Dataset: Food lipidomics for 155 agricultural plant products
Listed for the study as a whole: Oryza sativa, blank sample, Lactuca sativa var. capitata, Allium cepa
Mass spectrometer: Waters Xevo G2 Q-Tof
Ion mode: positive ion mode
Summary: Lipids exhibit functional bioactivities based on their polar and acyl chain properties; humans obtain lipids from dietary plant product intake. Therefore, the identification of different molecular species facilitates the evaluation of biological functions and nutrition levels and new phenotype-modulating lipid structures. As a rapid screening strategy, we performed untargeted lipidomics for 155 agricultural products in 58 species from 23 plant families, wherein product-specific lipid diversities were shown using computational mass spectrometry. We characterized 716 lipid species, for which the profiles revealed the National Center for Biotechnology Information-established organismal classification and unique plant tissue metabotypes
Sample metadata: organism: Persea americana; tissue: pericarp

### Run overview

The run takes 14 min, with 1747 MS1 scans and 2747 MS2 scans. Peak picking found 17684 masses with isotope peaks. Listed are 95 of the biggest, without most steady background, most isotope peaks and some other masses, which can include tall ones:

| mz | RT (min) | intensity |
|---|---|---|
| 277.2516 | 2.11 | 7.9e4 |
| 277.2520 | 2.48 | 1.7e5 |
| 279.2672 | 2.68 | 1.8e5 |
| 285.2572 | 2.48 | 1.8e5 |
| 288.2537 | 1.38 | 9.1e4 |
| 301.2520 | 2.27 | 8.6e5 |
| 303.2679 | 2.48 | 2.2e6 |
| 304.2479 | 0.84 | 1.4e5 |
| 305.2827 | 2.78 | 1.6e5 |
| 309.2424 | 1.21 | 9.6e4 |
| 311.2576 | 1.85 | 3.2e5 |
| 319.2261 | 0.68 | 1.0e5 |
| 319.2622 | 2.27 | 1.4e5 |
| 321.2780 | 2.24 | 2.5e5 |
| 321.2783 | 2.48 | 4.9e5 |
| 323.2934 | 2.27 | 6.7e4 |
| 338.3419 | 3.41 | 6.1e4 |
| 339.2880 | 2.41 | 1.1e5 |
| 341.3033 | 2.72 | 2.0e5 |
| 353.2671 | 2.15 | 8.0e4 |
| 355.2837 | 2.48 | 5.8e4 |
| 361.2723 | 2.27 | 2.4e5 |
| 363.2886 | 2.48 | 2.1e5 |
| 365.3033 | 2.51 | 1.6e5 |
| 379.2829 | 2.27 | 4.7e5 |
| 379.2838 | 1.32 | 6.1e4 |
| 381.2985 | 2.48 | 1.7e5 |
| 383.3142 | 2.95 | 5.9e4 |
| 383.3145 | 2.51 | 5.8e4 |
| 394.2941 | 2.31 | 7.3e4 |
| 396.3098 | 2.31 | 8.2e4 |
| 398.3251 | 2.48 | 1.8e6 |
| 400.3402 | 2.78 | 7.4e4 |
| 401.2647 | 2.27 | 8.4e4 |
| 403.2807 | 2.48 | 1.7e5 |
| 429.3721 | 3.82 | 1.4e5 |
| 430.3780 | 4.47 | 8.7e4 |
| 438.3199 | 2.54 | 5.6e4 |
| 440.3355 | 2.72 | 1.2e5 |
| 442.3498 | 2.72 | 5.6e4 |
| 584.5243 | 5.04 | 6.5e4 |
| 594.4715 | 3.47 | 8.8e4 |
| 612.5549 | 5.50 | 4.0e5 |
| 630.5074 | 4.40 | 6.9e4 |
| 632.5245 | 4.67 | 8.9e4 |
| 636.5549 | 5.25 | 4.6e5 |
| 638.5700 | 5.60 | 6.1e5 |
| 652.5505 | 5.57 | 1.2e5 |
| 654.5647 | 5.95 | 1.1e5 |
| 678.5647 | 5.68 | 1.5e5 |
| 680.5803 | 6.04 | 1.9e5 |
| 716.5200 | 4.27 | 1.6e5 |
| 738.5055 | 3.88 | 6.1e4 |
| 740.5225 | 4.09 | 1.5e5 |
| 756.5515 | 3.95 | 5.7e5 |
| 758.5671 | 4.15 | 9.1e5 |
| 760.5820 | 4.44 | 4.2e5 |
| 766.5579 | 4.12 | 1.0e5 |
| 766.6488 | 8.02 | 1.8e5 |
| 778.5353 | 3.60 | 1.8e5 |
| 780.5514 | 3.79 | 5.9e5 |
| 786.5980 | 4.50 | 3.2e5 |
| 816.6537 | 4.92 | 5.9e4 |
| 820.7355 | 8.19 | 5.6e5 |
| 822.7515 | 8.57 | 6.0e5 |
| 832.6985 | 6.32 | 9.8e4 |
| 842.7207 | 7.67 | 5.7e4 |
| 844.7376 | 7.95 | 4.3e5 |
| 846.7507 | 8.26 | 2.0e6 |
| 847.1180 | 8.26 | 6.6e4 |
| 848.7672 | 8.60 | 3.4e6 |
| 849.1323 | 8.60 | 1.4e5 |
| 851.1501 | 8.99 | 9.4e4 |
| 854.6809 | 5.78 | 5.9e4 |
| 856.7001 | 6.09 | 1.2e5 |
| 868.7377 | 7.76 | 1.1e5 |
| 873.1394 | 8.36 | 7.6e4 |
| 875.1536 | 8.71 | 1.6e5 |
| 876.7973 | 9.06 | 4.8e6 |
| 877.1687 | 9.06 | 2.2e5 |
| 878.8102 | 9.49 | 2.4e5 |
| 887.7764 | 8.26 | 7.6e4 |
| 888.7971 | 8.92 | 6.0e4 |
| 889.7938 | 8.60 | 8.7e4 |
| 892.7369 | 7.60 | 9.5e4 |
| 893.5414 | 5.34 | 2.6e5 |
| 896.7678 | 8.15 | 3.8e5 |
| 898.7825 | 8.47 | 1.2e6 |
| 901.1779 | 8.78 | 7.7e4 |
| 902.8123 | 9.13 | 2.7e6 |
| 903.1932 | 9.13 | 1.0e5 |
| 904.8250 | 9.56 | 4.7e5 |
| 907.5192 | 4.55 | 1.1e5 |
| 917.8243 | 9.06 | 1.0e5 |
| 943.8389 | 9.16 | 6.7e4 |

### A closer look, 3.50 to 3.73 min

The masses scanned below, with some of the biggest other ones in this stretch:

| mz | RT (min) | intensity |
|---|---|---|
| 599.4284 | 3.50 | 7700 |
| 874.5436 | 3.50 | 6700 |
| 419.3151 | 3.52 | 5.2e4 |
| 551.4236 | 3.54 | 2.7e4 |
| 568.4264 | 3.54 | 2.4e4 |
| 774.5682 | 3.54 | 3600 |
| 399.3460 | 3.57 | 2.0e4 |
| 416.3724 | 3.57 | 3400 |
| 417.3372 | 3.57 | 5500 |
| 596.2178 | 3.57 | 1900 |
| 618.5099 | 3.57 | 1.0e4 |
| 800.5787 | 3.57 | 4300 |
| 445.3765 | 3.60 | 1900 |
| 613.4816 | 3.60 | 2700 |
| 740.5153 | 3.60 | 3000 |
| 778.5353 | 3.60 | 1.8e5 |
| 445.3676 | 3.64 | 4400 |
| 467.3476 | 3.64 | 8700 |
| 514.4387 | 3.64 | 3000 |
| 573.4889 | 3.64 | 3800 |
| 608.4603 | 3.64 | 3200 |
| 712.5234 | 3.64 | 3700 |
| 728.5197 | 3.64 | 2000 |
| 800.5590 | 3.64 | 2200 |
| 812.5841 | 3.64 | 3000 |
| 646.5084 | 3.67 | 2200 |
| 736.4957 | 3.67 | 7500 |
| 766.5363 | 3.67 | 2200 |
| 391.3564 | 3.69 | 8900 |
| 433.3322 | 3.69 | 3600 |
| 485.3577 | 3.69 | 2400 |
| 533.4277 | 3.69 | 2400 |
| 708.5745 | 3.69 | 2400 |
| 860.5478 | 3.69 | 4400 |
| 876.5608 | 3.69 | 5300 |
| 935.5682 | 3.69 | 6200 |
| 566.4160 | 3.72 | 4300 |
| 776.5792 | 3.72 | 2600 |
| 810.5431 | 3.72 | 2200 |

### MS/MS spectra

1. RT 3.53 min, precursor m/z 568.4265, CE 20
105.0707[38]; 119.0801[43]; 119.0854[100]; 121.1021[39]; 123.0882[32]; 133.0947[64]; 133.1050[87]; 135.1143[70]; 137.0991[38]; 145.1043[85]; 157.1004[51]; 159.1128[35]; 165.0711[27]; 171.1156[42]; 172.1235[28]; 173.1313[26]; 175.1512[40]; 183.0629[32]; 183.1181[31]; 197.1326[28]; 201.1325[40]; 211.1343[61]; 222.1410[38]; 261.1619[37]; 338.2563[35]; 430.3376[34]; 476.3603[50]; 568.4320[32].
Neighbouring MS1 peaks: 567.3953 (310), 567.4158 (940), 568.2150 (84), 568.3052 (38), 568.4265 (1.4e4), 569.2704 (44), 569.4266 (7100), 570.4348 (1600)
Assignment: Small ions: 157.1004 C12H13+, 121.1021 C9H13+, 119.0854 C9H11+, 105.0707 C8H9+. No confident formula. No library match.

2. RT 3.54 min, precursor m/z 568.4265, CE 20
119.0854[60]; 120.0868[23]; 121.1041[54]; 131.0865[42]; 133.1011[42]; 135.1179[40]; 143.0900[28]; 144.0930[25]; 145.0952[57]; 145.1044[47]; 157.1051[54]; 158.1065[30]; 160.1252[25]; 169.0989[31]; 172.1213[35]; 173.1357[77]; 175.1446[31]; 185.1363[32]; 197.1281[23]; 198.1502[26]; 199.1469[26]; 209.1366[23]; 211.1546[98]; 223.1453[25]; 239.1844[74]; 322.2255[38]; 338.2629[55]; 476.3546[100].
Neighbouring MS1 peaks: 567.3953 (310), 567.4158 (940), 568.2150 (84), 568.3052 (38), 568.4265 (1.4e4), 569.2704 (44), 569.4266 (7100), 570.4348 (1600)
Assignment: Small ions: 135.1179 C10H15+, 133.1011 C10H13+, 131.0865 C10H11+, 119.0854 C9H11+. No confident formula. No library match.

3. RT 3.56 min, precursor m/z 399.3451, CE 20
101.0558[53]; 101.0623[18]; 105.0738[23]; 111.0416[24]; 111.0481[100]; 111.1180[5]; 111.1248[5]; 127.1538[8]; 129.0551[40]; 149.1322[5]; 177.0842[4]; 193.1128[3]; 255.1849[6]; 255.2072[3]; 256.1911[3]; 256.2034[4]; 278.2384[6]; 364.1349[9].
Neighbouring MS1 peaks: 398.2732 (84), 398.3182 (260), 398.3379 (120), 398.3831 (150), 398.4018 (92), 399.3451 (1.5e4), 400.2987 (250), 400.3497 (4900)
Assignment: The ion is C24H47O4+. This scan alone may not settle the call. Much of the strong signal is not assigned to this ion.

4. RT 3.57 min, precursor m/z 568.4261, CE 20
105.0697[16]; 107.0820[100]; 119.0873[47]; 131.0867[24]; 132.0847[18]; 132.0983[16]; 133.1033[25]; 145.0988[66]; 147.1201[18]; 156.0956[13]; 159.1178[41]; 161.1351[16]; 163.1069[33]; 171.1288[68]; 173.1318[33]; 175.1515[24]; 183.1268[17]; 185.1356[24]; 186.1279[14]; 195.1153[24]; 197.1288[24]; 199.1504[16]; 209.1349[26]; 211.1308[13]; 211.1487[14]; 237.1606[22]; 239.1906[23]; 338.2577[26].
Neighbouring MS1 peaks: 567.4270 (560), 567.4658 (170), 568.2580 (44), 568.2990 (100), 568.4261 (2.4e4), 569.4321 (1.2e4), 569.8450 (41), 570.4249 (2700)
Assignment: Small ions: 163.1069 C6H15N2O3+, 159.1178 C12H15+, 105.0697 C8H9+. No confident formula. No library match.

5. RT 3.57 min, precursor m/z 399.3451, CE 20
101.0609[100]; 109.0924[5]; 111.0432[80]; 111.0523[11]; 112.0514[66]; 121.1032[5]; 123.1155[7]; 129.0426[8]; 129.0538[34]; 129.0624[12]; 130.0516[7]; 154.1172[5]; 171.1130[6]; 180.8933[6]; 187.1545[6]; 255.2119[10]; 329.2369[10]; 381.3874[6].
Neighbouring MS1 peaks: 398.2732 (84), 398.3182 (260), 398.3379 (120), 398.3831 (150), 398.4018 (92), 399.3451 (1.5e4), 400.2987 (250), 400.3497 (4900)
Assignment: Ion C24H47O4+, likely [M+H]+ of C24H46O4; structure open. Estimated probability 0.90. Class: Fatty Acyls. This scan alone may not settle the call.
Ranked candidates for C24H46O4 [M+H]+:
bis(7-methyloctyl) hexanedioate, CC(C)CCCCCCOC(=O)CCCCC(=O)OCCCCCCC(C)C (10%)
6-octadecoxy-6-oxohexanoic acid, CCCCCCCCCCCCCCCCCCOC(=O)CCCCC(=O)O (4%)
none of these (86%)
Peaks:
129.0538 C6H9O3+
111.0432 C6H7O2+

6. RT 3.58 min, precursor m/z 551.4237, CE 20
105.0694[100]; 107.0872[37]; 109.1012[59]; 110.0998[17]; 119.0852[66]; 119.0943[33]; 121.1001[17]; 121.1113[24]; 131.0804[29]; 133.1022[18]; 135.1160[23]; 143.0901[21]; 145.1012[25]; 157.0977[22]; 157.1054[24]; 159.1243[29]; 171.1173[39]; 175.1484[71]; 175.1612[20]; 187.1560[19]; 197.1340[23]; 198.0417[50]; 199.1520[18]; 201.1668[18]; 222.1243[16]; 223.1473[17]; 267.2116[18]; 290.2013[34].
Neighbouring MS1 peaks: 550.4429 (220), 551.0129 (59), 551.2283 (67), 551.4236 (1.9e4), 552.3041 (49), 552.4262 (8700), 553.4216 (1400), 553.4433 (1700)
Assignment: Tentative composition C40H55O+.

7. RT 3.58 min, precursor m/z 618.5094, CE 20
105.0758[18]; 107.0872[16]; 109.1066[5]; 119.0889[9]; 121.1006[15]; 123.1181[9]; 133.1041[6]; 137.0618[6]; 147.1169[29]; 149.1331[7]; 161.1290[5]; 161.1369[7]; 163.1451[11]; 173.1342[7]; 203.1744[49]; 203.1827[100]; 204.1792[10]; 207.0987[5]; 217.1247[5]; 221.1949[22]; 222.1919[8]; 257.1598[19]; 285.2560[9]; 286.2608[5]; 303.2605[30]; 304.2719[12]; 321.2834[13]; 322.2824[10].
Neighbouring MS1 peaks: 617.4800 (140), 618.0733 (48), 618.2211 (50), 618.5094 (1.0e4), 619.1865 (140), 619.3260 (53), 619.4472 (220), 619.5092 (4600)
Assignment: Small ions: 149.1331 C11H17+, 147.1169 C11H15+, 121.1006 C9H13+. No confident formula. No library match.

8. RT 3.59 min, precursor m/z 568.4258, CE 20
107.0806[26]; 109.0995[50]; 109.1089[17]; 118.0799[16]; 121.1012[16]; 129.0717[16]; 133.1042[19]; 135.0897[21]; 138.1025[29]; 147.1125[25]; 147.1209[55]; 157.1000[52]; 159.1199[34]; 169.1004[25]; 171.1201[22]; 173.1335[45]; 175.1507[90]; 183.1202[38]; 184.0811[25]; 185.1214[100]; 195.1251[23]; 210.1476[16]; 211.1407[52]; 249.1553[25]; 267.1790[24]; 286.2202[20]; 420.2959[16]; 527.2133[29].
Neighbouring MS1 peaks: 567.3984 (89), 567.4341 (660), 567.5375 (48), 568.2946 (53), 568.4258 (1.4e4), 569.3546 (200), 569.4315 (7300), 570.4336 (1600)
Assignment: Small ions: 173.1335 C13H17+, 147.1125 C6H15N2O2+, 121.1012 C9H13+, 107.0806 C3H11N2O2+. No confident formula. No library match.

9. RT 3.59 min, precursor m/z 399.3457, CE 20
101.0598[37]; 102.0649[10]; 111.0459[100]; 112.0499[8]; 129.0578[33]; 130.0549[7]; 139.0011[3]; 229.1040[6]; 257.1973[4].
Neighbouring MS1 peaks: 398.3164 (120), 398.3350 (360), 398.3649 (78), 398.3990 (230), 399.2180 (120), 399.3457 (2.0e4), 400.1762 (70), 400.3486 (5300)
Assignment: The ion is C24H47O4+. This scan alone may not settle the call. Much of the strong signal is not assigned to this ion.

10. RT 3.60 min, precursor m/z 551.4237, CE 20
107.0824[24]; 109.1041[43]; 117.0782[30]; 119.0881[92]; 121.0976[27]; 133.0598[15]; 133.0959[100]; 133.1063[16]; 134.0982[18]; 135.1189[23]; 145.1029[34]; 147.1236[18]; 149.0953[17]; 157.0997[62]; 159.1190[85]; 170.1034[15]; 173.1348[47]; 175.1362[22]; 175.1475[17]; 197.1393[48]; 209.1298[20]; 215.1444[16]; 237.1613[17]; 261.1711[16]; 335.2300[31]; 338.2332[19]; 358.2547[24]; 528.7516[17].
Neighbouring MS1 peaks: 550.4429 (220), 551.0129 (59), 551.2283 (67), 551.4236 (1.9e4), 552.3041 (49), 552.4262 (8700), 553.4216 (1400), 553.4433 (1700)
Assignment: Tentative composition C40H55O+. This scan alone may not settle the call. Much of the strong signal is not assigned to this ion.

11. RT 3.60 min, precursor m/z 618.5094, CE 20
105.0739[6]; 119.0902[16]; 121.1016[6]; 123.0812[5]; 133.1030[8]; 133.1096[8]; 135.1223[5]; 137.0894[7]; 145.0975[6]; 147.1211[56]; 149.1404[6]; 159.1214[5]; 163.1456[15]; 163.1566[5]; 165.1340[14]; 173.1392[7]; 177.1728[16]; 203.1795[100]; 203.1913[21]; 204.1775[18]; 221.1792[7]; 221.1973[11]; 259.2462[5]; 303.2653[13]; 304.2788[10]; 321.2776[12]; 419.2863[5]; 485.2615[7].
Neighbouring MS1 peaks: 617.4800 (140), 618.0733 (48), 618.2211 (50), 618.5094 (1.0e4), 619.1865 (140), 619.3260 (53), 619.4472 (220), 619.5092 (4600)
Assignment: Tentative composition C38H68NO5+.

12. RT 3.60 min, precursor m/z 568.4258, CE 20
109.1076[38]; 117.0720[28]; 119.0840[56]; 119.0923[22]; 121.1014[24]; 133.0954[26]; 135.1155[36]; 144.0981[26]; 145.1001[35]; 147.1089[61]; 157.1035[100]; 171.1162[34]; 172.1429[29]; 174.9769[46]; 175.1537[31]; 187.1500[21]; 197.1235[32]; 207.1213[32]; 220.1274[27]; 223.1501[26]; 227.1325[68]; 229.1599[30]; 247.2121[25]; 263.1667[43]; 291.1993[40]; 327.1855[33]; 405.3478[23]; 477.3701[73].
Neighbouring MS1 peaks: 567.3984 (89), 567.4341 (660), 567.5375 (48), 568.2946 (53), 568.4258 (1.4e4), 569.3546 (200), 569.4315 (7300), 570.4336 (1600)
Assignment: Small ions: 171.1162 C13H15+, 121.1014 C9H13+. No confident formula. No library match.

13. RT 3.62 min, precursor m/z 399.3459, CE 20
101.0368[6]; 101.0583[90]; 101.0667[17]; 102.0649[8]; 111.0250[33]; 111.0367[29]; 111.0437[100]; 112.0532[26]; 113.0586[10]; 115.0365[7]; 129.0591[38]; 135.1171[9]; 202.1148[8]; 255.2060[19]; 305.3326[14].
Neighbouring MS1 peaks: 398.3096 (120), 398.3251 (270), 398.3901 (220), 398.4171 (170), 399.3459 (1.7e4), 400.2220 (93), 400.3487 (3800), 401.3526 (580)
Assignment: Ion C24H47O4+, likely [M+H]+ of C24H46O4; structure open.

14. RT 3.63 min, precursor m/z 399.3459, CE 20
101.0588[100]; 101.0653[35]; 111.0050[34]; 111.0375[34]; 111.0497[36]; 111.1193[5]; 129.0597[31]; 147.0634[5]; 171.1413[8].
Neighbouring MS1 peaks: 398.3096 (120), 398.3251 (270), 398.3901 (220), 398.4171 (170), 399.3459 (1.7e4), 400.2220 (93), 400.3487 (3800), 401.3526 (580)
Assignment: Ion C24H47O4+, likely [M+H]+ of C24H46O4; structure open. Much of the strong signal is not assigned to this ion.

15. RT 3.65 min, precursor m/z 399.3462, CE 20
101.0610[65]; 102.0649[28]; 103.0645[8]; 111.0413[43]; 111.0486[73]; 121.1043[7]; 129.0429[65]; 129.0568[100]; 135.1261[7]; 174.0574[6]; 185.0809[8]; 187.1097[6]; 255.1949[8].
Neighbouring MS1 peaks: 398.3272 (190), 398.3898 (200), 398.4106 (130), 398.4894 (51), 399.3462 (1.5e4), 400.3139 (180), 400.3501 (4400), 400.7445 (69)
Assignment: The ion is C24H47O4+. This scan alone may not settle the call. Much of the strong signal is not assigned to this ion.

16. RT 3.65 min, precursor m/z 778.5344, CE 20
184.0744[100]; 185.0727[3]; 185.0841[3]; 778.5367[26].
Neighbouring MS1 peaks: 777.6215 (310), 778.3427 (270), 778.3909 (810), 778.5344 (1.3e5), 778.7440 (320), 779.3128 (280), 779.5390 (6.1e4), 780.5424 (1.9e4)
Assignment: Ion C44H77NO8P+, likely [M+H]+ of C44H76NO8P; structure open. Estimated probability 0.81. Class: Glycerophospholipids.
Peaks:
778.5367 precursor
184.0744 C5H15NO4P+

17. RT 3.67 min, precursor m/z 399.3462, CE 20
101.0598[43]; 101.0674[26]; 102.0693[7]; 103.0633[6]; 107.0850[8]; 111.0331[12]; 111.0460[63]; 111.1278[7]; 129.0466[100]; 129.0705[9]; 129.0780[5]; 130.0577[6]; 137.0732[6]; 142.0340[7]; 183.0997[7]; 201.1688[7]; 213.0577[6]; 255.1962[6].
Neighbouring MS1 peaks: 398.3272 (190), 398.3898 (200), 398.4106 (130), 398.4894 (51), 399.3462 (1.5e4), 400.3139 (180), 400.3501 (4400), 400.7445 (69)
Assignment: The ion is C24H47O4+. This scan alone may not settle the call. Much of the strong signal is not assigned to this ion.

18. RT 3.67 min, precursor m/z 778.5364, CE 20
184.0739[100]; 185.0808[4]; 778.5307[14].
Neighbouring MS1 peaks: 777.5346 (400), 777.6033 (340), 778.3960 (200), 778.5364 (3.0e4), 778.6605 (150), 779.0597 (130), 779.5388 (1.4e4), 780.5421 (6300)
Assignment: Ion C44H77NO8P+, likely [M+H]+ of C44H76NO8P; structure open. Estimated probability 0.86.
Peaks:
778.5307 precursor
184.0739 C5H15NO4P+

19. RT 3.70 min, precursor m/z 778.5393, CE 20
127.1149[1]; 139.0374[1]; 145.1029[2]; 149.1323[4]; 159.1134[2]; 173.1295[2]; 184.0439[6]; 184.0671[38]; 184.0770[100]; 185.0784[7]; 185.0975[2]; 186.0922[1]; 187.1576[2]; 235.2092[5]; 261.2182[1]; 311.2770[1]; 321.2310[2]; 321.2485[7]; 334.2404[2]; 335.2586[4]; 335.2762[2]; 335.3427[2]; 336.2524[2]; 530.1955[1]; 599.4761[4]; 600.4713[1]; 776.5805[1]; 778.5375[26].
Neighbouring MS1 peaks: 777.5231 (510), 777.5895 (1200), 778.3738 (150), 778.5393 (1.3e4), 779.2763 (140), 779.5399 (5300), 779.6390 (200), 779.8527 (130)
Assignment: The ion is C44H77NO8P+. This scan alone may not settle the call.

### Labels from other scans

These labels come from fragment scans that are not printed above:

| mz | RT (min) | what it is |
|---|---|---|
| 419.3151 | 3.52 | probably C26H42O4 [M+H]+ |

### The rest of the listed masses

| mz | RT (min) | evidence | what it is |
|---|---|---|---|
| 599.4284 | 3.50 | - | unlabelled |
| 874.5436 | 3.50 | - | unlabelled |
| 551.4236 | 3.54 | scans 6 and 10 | tentatively C40H55O+ |
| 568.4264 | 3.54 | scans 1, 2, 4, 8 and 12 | unlabelled |
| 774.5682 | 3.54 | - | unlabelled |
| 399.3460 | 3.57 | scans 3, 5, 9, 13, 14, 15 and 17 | probably C24H46O4 [M+H]+ |
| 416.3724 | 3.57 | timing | probably [M+NH4]+ of the molecule that gives 399.3460 (C24H46O4) |
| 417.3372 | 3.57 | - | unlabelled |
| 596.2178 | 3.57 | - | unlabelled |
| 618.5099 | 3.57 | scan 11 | tentatively C38H68NO5+ |
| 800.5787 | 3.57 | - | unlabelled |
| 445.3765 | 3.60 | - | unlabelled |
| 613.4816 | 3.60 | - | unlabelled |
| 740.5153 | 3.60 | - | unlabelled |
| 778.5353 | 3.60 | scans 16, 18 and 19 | probably C44H76NO8P [M+H]+ |
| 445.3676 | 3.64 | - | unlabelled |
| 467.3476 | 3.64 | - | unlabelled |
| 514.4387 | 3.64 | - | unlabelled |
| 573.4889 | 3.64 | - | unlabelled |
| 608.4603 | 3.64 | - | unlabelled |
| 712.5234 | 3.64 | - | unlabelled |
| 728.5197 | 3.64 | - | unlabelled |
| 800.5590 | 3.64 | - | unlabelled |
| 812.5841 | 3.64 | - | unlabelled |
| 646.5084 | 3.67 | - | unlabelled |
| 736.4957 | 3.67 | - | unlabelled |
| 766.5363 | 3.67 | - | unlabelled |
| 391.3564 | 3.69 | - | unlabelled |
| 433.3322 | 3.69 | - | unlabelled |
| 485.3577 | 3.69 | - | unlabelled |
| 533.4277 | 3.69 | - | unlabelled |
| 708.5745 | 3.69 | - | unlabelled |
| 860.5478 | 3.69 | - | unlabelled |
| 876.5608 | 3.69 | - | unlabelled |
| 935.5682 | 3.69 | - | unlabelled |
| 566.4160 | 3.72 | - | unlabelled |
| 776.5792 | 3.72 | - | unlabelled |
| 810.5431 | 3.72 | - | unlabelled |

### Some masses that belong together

- At 3.57 min, 2 masses probably come from one molecule, C24H46O4: 399.3460 [M+H]+ and 416.3724 [M+NH4]+.